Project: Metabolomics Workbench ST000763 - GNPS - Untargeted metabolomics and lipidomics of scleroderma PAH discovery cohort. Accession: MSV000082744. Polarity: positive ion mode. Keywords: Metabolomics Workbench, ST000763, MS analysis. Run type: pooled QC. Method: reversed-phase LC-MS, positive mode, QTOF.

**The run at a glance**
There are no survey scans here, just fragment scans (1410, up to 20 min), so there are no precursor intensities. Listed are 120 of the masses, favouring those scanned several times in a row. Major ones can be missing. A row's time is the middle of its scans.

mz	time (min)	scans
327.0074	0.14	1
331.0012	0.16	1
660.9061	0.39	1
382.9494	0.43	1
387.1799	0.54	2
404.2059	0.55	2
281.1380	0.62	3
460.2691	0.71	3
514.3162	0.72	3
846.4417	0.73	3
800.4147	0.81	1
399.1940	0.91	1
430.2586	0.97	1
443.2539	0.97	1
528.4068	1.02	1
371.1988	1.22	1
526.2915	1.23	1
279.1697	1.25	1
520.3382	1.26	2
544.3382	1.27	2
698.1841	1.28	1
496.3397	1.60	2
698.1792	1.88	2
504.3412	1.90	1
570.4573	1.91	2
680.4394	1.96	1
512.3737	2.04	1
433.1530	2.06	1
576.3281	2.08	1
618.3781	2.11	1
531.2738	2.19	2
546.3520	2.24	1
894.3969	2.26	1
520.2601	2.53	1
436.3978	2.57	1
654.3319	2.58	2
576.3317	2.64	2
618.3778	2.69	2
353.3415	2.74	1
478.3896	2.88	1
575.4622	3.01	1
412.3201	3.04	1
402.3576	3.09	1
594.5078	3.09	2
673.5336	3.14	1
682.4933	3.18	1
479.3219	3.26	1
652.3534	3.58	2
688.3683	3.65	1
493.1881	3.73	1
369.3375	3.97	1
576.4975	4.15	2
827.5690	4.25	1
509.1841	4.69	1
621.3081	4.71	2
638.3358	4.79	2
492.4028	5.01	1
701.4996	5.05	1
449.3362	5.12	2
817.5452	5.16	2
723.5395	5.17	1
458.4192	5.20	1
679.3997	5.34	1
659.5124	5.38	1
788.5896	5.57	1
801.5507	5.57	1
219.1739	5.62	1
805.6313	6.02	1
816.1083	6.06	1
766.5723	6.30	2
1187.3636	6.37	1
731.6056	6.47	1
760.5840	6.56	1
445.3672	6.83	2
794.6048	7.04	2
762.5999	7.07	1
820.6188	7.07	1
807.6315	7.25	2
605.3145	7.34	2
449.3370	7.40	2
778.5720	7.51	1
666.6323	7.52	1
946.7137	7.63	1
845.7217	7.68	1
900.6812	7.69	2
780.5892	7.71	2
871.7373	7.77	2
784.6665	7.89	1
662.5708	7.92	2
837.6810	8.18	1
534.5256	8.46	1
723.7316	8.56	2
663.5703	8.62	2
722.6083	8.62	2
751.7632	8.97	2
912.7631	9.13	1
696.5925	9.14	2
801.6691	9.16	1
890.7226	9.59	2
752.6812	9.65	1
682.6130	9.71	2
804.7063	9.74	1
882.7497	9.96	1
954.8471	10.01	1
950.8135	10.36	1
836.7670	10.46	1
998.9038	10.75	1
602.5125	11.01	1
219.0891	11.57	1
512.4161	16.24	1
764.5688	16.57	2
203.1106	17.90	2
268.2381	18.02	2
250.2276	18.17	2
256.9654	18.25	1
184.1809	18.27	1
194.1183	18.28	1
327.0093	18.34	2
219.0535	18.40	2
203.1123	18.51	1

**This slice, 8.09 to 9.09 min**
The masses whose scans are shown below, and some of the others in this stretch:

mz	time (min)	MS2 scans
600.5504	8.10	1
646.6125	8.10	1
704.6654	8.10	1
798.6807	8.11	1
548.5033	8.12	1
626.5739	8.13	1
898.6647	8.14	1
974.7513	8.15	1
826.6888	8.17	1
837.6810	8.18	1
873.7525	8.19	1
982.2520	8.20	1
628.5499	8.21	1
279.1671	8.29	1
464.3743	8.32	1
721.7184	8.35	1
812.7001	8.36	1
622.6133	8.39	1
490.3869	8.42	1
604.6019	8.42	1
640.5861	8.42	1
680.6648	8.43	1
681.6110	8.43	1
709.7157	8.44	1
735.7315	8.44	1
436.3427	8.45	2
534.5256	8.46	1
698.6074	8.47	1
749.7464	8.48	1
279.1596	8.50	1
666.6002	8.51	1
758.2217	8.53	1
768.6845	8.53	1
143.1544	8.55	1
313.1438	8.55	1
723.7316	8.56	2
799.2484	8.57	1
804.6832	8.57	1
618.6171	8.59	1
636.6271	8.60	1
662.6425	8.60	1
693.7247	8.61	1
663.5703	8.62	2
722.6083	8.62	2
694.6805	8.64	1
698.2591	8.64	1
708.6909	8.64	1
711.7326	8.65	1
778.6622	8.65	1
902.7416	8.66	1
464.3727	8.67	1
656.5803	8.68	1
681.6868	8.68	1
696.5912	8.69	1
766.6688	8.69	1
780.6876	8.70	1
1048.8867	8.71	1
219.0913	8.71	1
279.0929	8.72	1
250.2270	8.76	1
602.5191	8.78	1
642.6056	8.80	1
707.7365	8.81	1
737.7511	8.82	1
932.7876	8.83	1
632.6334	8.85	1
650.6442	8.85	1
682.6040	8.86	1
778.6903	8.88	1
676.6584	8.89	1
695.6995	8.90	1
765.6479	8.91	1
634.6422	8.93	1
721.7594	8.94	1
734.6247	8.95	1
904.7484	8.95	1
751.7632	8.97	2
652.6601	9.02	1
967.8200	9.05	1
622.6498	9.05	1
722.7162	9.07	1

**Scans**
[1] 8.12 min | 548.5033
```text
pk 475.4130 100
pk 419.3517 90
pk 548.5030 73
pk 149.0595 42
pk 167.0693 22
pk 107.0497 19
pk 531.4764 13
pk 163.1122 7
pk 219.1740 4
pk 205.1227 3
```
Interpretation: Losses from the precursor: NH3 to 531.4764. Assigned product ions: 475.4130 C31H55O3+, 419.3517 C27H47O3+. Likely Irganox 1076, CCCCCCCCCCCCCCCCCCOC(=O)CCc1cc(C(C)(C)C)c(O)c(C(C)(C)C)c1 or a close isomer (C35H62O3, [M+NH4]+). Class: Fatty Acyls.
Structure candidates for C35H62O3 [M+NH4]+, most likely first:
  Irganox 1076, CCCCCCCCCCCCCCCCCCOC(=O)CCc1cc(C(C)(C)C)c(O)c(C(C)(C)C)c1: 0.39
  octadecyl 3-(2,3-ditert-butyl-4-hydroxyphenyl)propanoate, CCCCCCCCCCCCCCCCCCOC(=O)CCc1ccc(O)c(C(C)(C)C)c1C(C)(C)C: 0.03
  other: 0.58

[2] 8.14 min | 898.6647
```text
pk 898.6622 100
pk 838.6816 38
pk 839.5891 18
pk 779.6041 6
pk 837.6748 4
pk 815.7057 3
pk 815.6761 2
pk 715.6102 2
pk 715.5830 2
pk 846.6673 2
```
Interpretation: Likely formula C52H94NO7P ([M+Na]+, ion C52H94NNaO7P+). Class: Glycerophospholipids.

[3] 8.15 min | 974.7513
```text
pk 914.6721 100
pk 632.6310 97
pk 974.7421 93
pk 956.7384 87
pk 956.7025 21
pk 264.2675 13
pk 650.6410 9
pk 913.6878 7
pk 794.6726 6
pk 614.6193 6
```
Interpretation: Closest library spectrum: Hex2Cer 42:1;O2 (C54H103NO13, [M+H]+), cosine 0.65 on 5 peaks; too weak to name it.

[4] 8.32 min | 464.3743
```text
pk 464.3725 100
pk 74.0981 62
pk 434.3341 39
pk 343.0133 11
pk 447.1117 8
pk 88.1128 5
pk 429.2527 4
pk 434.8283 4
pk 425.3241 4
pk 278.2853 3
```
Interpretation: Ion formula probably C28H50NO4+. This scan alone may not settle the call.

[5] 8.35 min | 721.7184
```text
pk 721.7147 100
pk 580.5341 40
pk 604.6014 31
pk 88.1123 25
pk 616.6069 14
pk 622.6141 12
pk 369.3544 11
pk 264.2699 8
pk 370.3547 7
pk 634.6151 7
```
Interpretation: Low-mass fragments fit 88.1123 C5H14N+.

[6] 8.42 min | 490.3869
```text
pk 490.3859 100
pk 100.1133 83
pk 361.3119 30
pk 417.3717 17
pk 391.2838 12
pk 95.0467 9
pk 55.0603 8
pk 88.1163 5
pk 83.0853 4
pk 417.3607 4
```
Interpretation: Tentative formulas, best first: C30H52NO4+, score 0.61. If right, neutral C30H51NO4, [M+H]+. Assuming C30H52NO4+: fragments: 361.3119 C24H41O2+, 100.1133 C6H14N+.

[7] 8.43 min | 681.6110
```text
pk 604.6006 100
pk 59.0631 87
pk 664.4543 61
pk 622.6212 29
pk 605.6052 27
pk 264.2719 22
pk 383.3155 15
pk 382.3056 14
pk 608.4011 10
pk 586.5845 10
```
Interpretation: Ion formula C41H81N2O5+; adduct and structure open. Another ion of the same compound would help confirm this.

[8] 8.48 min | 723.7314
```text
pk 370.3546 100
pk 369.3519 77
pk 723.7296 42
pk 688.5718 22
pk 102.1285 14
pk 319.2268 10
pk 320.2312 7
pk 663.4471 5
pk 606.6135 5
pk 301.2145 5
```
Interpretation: Low-mass fragments fit 102.1285 C6H16N+. Tentative formulas, best first: C46H95N2O3+, score 0.46.

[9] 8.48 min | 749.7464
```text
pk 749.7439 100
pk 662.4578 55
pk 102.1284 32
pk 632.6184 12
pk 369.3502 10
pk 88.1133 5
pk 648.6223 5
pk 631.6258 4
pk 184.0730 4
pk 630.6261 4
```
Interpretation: Low-mass fragments fit 102.1284 C6H16N+, 88.1133 C5H14N+.

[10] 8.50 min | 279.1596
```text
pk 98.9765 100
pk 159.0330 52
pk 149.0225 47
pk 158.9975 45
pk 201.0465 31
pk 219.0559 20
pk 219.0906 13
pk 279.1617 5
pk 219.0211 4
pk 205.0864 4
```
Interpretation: Probably not a sample metabolite as such: calcium adduct ion, CaC10H27N2O4+.

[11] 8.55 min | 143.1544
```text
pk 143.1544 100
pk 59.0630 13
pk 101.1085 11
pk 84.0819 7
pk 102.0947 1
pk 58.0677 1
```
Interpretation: Losses from the precursor: C3H6 to 101.1085, C3H9N to 84.0819. Assigned ions: 101.1085 C5H13N2+, 84.0819 C5H10N+. Likely formula C8H18N2 ([M+H]+, ion C8H19N2+). Class: Organonitrogen compounds.
Structure candidates for C8H18N2 [M+H]+, most likely first:
  N,N'-di(propan-2-yl)ethene-1,2-diamine, CC(C)NC=CNC(C)C: 0.06
  N,N'-di(propan-2-yl)ethanimidamide, CC(=NC(C)C)NC(C)C: 0.06
  other: 0.88

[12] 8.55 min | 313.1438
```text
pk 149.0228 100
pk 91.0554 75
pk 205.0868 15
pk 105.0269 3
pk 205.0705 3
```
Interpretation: Fragments: 205.0868 C12H13O3+, 149.0228 C8H5O3+, 91.0554 C7H7+. Likely Benzyl butyl phthalate, CCCCOC(=O)c1ccccc1C(=O)OCc1ccccc1 or a close isomer (C19H20O4, [M+H]+). Class: Benzene and substituted derivatives.
Structure candidates for C19H20O4 [M+H]+, most likely first:
  Benzyl butyl phthalate, CCCCOC(=O)c1ccccc1C(=O)OCc1ccccc1: 0.45
  other: 0.55

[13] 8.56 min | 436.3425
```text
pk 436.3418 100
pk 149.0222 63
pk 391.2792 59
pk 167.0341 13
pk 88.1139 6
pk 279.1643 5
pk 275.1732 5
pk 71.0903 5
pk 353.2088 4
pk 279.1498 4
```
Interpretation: Ion formula probably C26H46NO4+. This scan alone may not settle the call.

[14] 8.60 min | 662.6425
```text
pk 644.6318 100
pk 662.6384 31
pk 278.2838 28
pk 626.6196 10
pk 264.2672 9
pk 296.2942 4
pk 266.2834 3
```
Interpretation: Losses from the precursor: H2O to 644.6318. Fragment formulas: 644.6318 C43H82NO2+, 278.2838 C19H36N+. A weak lead: Cer 43:2;O2, C43H83NO3, [M+H]+.

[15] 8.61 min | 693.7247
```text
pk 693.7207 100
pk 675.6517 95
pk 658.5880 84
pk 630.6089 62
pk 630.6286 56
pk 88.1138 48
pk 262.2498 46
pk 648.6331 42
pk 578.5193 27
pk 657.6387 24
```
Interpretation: Likely inorganic or metal-containing ion. This scan alone may not settle the call.

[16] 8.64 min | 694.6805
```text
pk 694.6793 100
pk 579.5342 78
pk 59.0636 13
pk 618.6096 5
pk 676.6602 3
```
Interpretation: Likely inorganic or metal-containing ion.

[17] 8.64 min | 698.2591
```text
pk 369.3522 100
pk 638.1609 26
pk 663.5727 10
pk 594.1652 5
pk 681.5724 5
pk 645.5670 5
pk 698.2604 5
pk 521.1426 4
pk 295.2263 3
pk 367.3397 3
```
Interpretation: Likely siloxane background ion. This scan alone may not settle the call.

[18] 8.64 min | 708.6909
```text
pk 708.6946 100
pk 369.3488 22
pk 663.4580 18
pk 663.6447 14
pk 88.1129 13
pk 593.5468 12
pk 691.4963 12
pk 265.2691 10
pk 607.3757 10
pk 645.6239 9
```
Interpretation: Low-mass fragments fit 88.1129 C5H14N+.

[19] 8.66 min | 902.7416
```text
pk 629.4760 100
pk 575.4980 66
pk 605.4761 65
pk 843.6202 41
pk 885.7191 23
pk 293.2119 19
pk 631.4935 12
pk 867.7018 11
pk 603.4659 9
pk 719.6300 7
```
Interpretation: Losses from the precursor: NH3 to 885.7191. Ion formula probably C55H100NO8+.

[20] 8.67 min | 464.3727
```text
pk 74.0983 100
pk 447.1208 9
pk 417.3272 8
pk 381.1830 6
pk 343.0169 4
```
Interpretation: Ion formula probably C28H50NO4+. This scan alone may not settle the call.

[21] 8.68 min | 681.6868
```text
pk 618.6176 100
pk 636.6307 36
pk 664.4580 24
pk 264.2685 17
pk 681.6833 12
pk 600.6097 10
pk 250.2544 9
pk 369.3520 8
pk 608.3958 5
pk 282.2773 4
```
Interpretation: Losses from the precursor: C2H7N to 636.6307. Tentative formulas, best first: C43H89N2O3+, score 0.58. If right, neutral C43H88N2O3, [M+H]+. Assuming C43H89N2O3+: assigned ions: 636.6307 C41H82NO3+, 618.6176 C41H80NO2+, 264.2685 C18H34N+.

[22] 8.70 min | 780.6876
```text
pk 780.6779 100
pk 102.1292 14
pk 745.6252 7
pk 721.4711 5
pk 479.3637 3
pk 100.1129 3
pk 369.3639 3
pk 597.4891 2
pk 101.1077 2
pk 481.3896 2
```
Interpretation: Low-mass fragments fit 101.1077 C5H13N2+, 100.1129 C6H14N+.

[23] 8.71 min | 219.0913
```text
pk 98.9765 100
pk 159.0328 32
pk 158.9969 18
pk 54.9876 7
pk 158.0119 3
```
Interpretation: Likely metal adduct ion.

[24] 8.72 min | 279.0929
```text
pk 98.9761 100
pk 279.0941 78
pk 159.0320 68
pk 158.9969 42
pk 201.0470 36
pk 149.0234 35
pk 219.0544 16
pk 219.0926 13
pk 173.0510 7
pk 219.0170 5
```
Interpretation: Losses from the precursor: C6H6 to 201.0470. Ion formula C18H16OP+; adduct and structure open. Much of the strong signal is not assigned to this ion.

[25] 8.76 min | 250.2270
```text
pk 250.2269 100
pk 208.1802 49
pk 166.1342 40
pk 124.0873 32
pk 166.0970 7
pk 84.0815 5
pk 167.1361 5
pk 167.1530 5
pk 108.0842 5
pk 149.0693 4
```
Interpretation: Losses from the precursor: C3H6 to 208.1802. Low-mass fragments fit 84.0815 C5H10N+. Tentative formulas, best first: C15H28N3+, score 0.22.

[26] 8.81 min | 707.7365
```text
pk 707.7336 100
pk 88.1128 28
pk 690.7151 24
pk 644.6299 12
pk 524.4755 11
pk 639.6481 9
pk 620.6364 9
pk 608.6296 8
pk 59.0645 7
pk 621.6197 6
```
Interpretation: Losses from the precursor: NH3 to 690.7151. Low-mass fragments fit 88.1128 C5H14N+.

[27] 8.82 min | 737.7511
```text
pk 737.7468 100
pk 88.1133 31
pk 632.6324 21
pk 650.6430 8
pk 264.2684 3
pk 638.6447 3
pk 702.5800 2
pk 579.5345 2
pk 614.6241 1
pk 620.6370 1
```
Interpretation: Low-mass fragments fit 88.1133 C5H14N+. Tentative formulas, best first: C47H97N2O3+, score 0.29.

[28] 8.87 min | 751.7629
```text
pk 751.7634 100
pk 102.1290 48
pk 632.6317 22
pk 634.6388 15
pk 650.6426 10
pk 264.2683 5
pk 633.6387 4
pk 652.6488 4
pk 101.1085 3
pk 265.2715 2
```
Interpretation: Low-mass fragments fit 102.1290 C6H16N+, 101.1085 C5H13N2+. Tentative formulas, best first: C48H99N2O3+, score 0.21.

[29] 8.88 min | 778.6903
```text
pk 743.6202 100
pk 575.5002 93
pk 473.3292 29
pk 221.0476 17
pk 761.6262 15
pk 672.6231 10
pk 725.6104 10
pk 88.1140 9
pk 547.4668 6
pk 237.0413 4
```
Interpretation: Ion formula C48H92NO6+; adduct and structure open. This scan alone may not settle the call.

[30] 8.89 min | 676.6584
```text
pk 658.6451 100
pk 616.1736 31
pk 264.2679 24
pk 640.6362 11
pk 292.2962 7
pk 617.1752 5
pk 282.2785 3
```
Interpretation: Ion formula C44H86NO3+; adduct and structure open. This scan alone may not settle the call.

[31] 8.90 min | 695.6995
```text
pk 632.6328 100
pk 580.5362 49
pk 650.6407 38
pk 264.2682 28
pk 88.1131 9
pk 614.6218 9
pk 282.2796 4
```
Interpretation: Assigned ions: 632.6328 C42H82NO2+, 264.2682 C18H34N+, 88.1131 C5H14N+. Ion formula probably C44H91N2O3+.

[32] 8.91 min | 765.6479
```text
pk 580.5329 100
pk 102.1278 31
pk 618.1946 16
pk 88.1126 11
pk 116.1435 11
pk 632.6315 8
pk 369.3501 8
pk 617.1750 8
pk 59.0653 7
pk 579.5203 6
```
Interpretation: Low-mass fragments fit 116.1435 C7H18N+, 102.1278 C6H16N+, 88.1126 C5H14N+.

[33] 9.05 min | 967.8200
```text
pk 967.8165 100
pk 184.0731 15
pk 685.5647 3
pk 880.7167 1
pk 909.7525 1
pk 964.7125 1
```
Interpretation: Peaks explained: 880.7167 C52H99NO7P+, 685.5647 C39H78N2O5P+, 184.0731 C5H15NO4P+. Ion formula probably C57H112N2O7P+.

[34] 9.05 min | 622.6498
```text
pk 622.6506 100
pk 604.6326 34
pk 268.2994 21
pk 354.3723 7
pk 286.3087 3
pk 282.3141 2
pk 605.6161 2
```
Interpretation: Ion formula C41H84NO2+; adduct and structure open. This scan alone may not settle the call.

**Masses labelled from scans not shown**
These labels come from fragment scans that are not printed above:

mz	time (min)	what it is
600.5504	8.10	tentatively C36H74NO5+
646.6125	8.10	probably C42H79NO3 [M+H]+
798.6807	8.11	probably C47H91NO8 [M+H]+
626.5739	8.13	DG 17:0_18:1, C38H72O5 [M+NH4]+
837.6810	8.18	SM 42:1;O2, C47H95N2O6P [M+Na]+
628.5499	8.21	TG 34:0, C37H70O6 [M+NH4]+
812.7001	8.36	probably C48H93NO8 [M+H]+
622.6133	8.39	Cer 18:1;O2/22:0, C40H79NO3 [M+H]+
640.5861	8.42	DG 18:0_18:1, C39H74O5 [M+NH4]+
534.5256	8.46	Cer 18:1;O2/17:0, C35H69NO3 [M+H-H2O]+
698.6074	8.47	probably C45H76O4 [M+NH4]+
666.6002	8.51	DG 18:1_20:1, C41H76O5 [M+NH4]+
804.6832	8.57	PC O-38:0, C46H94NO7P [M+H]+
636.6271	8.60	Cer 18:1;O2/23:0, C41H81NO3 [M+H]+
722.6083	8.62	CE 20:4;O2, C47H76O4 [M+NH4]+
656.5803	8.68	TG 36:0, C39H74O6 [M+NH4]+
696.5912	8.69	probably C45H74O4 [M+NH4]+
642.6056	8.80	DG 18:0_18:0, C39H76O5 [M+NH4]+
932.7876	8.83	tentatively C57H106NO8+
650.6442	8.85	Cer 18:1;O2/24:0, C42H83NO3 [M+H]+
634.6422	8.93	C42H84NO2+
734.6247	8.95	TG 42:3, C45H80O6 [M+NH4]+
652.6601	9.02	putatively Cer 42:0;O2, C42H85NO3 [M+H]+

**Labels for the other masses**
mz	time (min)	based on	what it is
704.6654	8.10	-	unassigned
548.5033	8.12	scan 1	likely Irganox 1076 or an isomer, C35H62O3 [M+NH4]+, usually a lab contaminant
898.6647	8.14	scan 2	probably C52H94NO7P [M+Na]+
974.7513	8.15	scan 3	unassigned
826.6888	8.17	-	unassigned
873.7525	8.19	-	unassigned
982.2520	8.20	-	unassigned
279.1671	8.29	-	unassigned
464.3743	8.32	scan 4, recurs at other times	tentatively C28H50NO4+ (perhaps background, or a peak's tail)
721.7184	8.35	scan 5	unassigned
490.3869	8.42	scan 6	unassigned
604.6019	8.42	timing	probably [M+H-H2O]+ of the molecule that gives 622.6133 (Cer 18:1;O2/22:0)
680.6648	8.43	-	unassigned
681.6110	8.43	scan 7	probably C41H81N2O5+
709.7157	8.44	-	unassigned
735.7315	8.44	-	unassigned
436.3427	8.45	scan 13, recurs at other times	tentatively C26H46NO4+ (perhaps background, or a peak's tail)
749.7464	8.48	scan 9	unassigned
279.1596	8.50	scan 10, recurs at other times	probably a calcium adduct ion (perhaps background, or a peak's tail)
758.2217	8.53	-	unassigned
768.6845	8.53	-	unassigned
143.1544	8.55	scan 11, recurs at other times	probably C8H18N2 [M+H]+ (perhaps background, or a peak's tail)
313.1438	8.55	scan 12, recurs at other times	likely Benzyl butyl phthalate or an isomer, C19H20O4 [M+H]+, usually a lab contaminant (perhaps background, or a peak's tail)
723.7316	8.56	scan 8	unassigned
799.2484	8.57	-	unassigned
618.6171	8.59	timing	probably [M+H-H2O]+ of the molecule that gives 636.6271 (Cer 18:1;O2/23:0)
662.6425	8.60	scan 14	tentatively Cer 43:2;O2, C43H83NO3 [M+H]+
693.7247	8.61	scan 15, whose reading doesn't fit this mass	unassigned
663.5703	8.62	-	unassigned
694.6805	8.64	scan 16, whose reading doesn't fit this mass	unassigned
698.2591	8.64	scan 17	probably a siloxane background ion
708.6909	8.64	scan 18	unassigned
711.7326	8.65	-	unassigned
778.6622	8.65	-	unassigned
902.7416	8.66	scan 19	tentatively C55H100NO8+
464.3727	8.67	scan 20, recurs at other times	tentatively C28H50NO4+ (perhaps background, or a peak's tail)
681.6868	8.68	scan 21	unassigned
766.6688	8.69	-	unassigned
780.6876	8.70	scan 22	unassigned
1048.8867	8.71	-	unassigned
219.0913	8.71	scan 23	probably a metal adduct ion
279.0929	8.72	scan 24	probably C18H16OP+ (the spectrum may be mixed)
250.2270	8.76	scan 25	unassigned
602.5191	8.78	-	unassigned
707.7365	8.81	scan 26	unassigned
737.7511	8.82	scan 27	unassigned
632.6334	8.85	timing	probably [M+H-H2O]+ of the molecule that gives 650.6442 (Cer 18:1;O2/24:0)
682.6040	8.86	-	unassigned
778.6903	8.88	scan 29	probably C48H92NO6+
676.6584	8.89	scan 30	probably C44H86NO3+
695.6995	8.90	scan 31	tentatively C44H91N2O3+
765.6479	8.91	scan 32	unassigned
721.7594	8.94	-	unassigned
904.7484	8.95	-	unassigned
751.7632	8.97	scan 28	unassigned
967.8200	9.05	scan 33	tentatively C57H112N2O7P+
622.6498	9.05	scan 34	probably C41H84NO2+
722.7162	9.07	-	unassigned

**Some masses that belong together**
- At 8.39 min, 2 masses probably come from one molecule, Cer 18:1;O2/22:0 (C40H79NO3): 622.6133 [M+H]+ and 604.6019 [M+H-H2O]+.
- At 8.60 min, 2 masses probably come from one molecule, Cer 18:1;O2/23:0 (C41H81NO3): 636.6271 [M+H]+ and 618.6171 [M+H-H2O]+.
- At 8.85 min, 2 masses probably come from one molecule, Cer 18:1;O2/24:0 (C42H83NO3): 650.6442 [M+H]+ and 632.6334 [M+H-H2O]+.